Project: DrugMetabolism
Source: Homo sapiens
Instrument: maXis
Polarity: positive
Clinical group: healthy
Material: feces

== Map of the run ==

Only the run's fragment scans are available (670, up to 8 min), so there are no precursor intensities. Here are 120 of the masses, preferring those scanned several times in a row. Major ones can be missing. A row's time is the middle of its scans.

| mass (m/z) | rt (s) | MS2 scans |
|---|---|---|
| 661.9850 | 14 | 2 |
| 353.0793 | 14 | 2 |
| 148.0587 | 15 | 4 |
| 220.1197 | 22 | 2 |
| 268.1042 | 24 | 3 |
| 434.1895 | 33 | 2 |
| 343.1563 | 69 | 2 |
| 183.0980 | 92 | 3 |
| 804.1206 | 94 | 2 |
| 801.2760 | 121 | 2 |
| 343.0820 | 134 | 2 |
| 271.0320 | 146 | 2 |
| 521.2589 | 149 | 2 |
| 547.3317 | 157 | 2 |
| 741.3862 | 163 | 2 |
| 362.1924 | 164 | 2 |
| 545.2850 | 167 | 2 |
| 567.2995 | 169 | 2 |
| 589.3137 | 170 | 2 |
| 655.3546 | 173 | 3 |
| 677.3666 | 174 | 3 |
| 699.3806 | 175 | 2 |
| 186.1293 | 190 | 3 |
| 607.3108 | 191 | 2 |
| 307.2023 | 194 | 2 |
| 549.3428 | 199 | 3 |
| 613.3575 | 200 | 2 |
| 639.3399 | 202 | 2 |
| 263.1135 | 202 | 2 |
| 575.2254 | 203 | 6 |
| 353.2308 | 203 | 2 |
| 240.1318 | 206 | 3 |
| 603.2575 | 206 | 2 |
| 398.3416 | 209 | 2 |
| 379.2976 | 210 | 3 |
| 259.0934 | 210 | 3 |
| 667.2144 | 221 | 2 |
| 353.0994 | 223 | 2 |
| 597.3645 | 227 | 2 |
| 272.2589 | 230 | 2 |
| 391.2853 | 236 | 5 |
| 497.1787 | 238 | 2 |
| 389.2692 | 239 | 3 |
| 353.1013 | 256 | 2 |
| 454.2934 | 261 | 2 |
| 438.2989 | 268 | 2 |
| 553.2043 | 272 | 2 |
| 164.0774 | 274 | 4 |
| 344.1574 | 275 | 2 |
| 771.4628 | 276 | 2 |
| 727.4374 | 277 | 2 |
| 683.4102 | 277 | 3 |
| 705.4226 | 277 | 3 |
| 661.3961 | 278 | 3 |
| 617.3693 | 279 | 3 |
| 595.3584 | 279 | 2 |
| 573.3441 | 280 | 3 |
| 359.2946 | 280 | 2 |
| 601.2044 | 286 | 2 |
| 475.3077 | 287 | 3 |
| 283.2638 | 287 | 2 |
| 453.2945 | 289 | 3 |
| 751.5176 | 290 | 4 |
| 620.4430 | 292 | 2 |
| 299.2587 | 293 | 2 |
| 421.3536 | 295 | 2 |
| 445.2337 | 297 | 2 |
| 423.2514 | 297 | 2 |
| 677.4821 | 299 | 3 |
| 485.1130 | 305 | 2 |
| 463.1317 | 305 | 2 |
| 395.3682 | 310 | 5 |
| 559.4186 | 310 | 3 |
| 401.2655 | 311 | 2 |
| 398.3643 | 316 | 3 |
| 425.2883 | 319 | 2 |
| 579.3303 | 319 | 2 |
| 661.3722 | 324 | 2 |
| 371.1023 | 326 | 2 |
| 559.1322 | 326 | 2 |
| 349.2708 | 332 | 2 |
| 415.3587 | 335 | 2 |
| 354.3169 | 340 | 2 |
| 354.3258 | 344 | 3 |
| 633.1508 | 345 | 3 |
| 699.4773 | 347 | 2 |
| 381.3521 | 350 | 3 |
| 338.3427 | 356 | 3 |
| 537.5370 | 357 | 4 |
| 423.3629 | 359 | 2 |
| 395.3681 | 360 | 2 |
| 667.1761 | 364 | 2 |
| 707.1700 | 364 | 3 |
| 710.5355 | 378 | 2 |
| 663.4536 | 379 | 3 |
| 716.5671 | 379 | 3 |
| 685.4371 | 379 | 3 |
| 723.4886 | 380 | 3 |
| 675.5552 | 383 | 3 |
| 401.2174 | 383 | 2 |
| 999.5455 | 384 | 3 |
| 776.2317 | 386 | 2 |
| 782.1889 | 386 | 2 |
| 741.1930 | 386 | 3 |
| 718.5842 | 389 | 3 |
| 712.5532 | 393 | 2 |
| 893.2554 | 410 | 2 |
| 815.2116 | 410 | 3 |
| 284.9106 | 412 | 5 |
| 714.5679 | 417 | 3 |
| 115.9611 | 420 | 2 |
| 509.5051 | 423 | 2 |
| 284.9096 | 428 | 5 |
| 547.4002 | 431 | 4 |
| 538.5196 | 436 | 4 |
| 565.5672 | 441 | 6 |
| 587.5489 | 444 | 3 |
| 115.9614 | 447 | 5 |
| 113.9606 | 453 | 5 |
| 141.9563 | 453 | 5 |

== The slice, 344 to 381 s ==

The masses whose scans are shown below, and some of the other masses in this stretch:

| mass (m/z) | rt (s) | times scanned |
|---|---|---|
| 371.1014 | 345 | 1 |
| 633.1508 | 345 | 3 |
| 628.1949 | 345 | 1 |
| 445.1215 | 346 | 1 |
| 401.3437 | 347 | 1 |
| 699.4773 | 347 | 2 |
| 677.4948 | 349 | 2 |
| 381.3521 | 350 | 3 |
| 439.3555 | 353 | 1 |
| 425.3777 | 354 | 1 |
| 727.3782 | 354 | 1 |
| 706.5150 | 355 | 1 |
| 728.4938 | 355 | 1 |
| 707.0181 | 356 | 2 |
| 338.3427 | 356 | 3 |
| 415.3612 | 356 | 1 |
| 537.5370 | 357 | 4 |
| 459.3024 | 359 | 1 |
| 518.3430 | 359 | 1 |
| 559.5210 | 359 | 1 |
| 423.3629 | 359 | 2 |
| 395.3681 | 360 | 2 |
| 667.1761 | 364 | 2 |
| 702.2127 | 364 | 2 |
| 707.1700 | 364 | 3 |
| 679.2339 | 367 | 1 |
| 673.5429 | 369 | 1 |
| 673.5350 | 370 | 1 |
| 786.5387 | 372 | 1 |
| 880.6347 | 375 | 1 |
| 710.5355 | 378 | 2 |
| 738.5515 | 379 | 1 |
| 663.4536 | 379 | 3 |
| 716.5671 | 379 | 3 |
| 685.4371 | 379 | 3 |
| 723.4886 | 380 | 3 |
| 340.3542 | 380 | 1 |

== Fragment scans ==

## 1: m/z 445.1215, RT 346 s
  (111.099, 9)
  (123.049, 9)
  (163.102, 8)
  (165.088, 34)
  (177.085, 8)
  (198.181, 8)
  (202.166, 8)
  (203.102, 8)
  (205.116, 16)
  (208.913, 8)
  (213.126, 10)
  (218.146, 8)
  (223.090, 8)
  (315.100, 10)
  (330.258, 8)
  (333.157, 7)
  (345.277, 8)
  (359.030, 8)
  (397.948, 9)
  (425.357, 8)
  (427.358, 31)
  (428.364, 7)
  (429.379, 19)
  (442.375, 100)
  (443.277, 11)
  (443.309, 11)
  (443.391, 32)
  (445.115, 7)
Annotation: Likely siloxane background ion. A better scan would help confirm this.

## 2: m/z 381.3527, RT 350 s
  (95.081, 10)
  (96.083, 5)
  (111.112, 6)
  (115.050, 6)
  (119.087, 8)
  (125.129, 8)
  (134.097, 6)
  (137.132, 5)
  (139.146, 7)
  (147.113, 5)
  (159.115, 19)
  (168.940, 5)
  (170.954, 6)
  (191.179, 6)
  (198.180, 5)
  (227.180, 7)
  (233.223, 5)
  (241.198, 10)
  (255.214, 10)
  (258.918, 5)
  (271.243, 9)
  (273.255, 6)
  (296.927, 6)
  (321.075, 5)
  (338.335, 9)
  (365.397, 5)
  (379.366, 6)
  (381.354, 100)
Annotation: Ion formula probably C28H45+. A better scan would help confirm this.

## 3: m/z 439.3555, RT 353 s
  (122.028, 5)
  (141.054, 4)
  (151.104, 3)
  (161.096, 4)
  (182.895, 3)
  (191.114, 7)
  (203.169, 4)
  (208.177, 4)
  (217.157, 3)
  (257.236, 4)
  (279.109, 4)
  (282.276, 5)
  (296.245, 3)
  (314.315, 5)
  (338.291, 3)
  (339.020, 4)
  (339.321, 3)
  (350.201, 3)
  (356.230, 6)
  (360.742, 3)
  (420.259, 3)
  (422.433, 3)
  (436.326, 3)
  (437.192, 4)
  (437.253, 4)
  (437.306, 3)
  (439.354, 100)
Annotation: Ion formula probably C30H47O2+. A better scan would help confirm this.

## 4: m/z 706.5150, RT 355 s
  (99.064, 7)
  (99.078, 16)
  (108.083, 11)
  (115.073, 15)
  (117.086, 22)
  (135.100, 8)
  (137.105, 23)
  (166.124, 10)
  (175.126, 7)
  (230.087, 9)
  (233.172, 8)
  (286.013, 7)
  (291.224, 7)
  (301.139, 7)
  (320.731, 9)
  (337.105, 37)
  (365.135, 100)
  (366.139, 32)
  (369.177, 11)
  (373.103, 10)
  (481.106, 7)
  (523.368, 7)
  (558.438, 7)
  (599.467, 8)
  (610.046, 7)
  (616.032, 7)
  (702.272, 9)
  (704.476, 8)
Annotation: Fragments with one fitting formula: 166.124 C10H16NO+, 135.100 C6H15O3+, 99.064 C3H7N4+. Formula: undetermined. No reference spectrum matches.

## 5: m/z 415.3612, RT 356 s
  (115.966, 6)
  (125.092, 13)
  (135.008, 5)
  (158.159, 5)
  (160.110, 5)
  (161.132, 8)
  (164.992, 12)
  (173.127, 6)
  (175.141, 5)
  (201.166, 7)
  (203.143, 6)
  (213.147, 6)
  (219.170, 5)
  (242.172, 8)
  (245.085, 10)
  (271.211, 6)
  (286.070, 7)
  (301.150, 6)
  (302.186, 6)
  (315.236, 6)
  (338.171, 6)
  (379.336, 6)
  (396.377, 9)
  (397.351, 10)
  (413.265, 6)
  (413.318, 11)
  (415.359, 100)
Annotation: Neutral losses: H2O to 397.351, 2 H2O to 379.336. Ion formula probably C28H47O2+. A better scan would help confirm this.

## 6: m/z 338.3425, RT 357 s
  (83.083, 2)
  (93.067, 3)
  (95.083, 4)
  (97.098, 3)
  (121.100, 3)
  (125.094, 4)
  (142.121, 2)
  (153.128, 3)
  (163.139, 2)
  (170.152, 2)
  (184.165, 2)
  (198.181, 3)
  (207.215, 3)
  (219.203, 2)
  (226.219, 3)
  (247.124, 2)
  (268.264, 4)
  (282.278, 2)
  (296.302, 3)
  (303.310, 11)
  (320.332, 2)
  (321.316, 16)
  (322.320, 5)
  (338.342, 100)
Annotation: Neutral losses: NH3 to 321.316, H2O to 320.332, C4H8 to 282.278. Fragments: 321.316 C22H41O+, 268.264 C17H34NO+, 153.128 C10H17O+, 142.121 C8H16NO+, 125.094 C8H13O+, 121.100 C9H13+. A weak lead: FA 22:1 amide, C22H43NO, [M+H]+.

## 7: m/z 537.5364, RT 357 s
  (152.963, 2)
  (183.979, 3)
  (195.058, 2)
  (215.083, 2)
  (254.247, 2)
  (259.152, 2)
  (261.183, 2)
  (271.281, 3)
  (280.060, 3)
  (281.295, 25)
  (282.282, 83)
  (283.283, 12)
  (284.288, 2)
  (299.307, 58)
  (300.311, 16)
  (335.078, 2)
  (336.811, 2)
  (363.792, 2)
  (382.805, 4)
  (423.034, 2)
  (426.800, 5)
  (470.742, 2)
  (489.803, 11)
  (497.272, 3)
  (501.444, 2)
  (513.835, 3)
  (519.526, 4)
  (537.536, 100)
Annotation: Ion formula probably C34H69N2O2+. A better scan would help confirm this.

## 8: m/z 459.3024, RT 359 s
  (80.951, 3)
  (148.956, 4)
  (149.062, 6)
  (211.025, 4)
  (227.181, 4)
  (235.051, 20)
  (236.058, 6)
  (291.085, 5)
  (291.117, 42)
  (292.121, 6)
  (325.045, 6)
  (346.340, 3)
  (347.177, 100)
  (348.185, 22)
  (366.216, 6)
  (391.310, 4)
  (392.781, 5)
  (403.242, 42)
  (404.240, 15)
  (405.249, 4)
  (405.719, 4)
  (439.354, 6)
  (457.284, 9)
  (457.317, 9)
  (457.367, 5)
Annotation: Peaks explained: 403.242 C24H36O3P+, 347.177 C20H28O3P+. Ion C28H44O3P+, likely [M+H]+ of C28H43O3P; structure open. Class: Benzene and substituted derivatives.
Chance of each structure for C28H43O3P [M+H]+: bis(2,4-ditert-butylphenyl) hydrogen phosphite, CC(C)(C)c1ccc(OP(O)Oc2ccc(C(C)(C)C)cc2C(C)(C)C)c(C(C)(C)C)c1 (0.49); bis(3,5-ditert-butylphenyl) hydrogen phosphite, CC(C)(C)c1cc(OP(O)Oc2cc(C(C)(C)C)cc(C(C)(C)C)c2)cc(C(C)(C)C)c1 (0.03); bis(3,4-ditert-butylphenyl) hydrogen phosphite, CC(C)(C)c1ccc(OP(O)Oc2ccc(C(C)(C)C)c(C(C)(C)C)c2)cc1C(C)(C)C (0.03); not listed (0.45)

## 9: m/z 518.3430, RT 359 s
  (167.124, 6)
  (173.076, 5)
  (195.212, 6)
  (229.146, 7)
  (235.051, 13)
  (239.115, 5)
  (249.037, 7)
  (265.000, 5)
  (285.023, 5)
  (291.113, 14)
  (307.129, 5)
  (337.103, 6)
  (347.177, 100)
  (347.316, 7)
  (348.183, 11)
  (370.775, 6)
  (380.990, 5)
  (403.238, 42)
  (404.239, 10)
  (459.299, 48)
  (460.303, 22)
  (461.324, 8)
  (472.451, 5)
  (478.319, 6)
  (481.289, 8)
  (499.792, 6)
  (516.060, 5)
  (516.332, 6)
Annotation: Fragment formulas: 459.299 C28H44O3P+, 347.177 C20H28O3P+. Ion C30H49NO4P+, likely [M+NH4]+ of C30H45O4P; structure open.
Chance of each structure for C30H45O4P [M+NH4]+: CC(=O)OP(Oc1ccc(C(C)(C)C)cc1C(C)(C)C)Oc1ccc(C(C)(C)C)cc1C(C)(C)C (in silico) (0.19); not listed (0.81)

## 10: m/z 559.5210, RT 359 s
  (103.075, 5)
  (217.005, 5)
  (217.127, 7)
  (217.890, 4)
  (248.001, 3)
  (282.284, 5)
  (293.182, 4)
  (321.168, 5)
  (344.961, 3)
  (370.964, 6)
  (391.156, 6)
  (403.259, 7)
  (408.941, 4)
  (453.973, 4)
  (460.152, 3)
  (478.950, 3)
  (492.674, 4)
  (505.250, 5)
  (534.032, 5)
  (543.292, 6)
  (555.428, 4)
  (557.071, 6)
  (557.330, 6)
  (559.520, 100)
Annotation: Ion formula probably C34H68N2NaO2+. This ion alone may not settle the call.

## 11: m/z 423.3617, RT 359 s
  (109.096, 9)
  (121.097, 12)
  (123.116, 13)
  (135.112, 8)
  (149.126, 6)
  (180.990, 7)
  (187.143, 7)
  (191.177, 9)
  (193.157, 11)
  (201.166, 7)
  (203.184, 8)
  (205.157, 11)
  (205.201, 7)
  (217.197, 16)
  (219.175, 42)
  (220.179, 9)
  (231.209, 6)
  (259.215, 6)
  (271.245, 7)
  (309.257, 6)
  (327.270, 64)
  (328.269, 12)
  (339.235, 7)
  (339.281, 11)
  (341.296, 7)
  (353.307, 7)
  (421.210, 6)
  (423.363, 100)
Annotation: The ion is C30H47O+. A better scan would help confirm this.

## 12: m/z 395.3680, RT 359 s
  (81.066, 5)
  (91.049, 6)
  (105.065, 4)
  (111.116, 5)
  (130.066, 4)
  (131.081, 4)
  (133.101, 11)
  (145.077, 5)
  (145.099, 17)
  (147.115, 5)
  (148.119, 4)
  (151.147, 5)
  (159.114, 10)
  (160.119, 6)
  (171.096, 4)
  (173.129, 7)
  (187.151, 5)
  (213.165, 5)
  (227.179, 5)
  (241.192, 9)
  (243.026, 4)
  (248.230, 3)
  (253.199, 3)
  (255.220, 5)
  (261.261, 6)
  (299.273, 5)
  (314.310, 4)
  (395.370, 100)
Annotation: Peaks explained: 299.273 C22H35+, 241.192 C18H25+, 213.165 C16H21+, 151.147 C11H19+, 145.099 C11H13+, 133.101 C10H13+. Ion formula probably C29H47+.

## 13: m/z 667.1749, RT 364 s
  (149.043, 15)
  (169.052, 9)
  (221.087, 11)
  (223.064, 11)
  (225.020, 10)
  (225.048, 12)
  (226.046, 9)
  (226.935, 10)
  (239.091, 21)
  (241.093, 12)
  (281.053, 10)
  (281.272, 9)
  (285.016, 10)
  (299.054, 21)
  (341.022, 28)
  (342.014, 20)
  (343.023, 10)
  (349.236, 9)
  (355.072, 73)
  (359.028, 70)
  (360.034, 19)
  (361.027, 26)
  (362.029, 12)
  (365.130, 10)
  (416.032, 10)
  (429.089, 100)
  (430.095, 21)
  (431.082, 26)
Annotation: Likely siloxane background ion.

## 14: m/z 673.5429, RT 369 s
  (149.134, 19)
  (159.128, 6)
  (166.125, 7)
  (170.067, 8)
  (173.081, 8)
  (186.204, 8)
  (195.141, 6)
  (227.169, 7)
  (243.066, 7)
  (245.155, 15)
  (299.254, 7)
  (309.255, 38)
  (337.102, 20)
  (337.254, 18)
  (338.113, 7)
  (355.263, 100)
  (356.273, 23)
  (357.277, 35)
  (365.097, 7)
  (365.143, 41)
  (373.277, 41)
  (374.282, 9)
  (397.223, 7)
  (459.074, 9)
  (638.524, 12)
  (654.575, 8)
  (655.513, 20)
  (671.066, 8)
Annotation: Ion formula probably C42H73O6+. A better scan would help confirm this.

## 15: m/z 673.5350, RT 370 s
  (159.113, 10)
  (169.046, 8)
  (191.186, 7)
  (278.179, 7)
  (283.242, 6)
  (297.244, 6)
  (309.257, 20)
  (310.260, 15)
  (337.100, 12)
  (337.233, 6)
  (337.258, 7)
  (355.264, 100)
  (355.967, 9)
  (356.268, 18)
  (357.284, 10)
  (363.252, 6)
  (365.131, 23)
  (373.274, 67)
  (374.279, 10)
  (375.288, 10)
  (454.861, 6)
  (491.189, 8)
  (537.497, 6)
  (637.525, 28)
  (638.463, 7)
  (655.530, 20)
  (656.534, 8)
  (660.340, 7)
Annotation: Ion C42H73O6+, likely [M+H]+ of C42H72O6; structure open. Class: Steroids and steroid derivatives. A better scan would help confirm this.

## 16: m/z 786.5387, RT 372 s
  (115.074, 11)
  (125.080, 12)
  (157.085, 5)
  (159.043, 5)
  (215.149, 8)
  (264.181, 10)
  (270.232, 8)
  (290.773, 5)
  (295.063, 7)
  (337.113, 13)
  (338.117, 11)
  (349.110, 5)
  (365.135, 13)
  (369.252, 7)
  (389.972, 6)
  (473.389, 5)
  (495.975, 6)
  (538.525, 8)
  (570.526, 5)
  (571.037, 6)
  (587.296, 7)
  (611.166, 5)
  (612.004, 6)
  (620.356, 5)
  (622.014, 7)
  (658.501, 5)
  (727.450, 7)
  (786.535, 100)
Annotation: Ion formula probably C46H77NO7P+. This ion alone may not settle the call.

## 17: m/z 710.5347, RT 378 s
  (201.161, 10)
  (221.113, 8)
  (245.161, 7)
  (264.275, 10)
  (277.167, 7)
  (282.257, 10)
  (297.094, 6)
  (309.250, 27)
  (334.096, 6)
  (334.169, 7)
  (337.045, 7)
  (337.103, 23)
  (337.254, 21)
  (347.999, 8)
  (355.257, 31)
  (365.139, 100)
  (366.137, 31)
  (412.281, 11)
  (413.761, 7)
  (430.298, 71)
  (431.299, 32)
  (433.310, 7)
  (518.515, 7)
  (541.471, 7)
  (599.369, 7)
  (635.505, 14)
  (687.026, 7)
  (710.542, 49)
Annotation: Neutral losses: C2H5NO2 to 635.505. Fragment formulas: 430.298 C26H40NO4+, 365.139 C22H21O5+. Ion formula probably C44H72NO6+.

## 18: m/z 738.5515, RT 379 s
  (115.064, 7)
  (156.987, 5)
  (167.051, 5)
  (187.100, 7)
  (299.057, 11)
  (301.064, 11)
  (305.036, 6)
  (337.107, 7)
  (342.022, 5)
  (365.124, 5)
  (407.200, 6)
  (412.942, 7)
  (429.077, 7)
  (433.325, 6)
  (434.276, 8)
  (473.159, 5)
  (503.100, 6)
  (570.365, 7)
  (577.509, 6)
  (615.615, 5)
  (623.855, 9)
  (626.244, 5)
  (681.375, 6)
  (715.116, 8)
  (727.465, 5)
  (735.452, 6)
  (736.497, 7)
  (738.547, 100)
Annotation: The ion is C40H77NNaO9+. This ion alone may not settle the call.

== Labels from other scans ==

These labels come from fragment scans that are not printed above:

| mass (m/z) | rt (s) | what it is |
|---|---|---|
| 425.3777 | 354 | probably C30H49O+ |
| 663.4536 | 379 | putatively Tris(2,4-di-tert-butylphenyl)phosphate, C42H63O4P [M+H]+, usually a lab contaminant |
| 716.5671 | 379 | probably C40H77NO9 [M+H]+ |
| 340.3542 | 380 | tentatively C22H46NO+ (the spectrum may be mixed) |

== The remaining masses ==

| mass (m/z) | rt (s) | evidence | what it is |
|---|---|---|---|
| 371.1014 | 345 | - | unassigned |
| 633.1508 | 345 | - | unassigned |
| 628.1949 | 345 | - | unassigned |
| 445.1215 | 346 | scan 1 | probably a siloxane background ion |
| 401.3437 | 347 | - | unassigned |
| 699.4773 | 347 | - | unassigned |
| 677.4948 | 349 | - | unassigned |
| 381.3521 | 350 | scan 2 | tentatively C28H45+ |
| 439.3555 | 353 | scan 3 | tentatively C30H47O2+ |
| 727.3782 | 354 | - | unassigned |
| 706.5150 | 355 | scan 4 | unassigned |
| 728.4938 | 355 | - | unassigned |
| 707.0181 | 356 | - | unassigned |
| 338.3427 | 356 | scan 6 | tentatively FA 22:1 amide, C22H43NO [M+H]+, usually a lab contaminant |
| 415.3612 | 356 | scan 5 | tentatively C28H47O2+ |
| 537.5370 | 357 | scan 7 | tentatively C34H69N2O2+ |
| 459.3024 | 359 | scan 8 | probably C28H43O3P [M+H]+ |
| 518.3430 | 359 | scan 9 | probably C30H45O4P [M+NH4]+ |
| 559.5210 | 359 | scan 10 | tentatively C34H68N2NaO2+ |
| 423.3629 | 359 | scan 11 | probably C30H47O+ |
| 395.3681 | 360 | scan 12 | tentatively C29H47+ |
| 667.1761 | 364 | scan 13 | probably a siloxane background ion |
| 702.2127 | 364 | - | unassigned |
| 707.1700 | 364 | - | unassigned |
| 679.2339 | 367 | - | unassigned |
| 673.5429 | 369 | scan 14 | tentatively C42H73O6+ |
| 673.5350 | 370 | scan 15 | probably C42H72O6 [M+H]+ |
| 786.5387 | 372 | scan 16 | tentatively C46H77NO7P+ |
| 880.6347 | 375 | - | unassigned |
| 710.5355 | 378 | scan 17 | tentatively C44H72NO6+ |
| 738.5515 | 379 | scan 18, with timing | probably [M+Na]+ of the molecule that gives 716.5671 (C40H77NO9) |
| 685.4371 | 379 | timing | probably [M+Na]+ of the molecule that gives 663.4536 (putatively Tris(2,4-di-tert-butylphenyl)phosphate), usually a lab contaminant |
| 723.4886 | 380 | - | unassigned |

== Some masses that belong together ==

- At 379 s, 2 masses probably come from one molecule, putatively Tris(2,4-di-tert-butylphenyl)phosphate (C42H63O4P), usually a lab contaminant: 663.4536 [M+H]+ and 685.4371 [M+Na]+.
- At 379 s, 2 masses probably come from one molecule, C40H77NO9: 716.5671 [M+H]+ and 738.5515 [M+Na]+.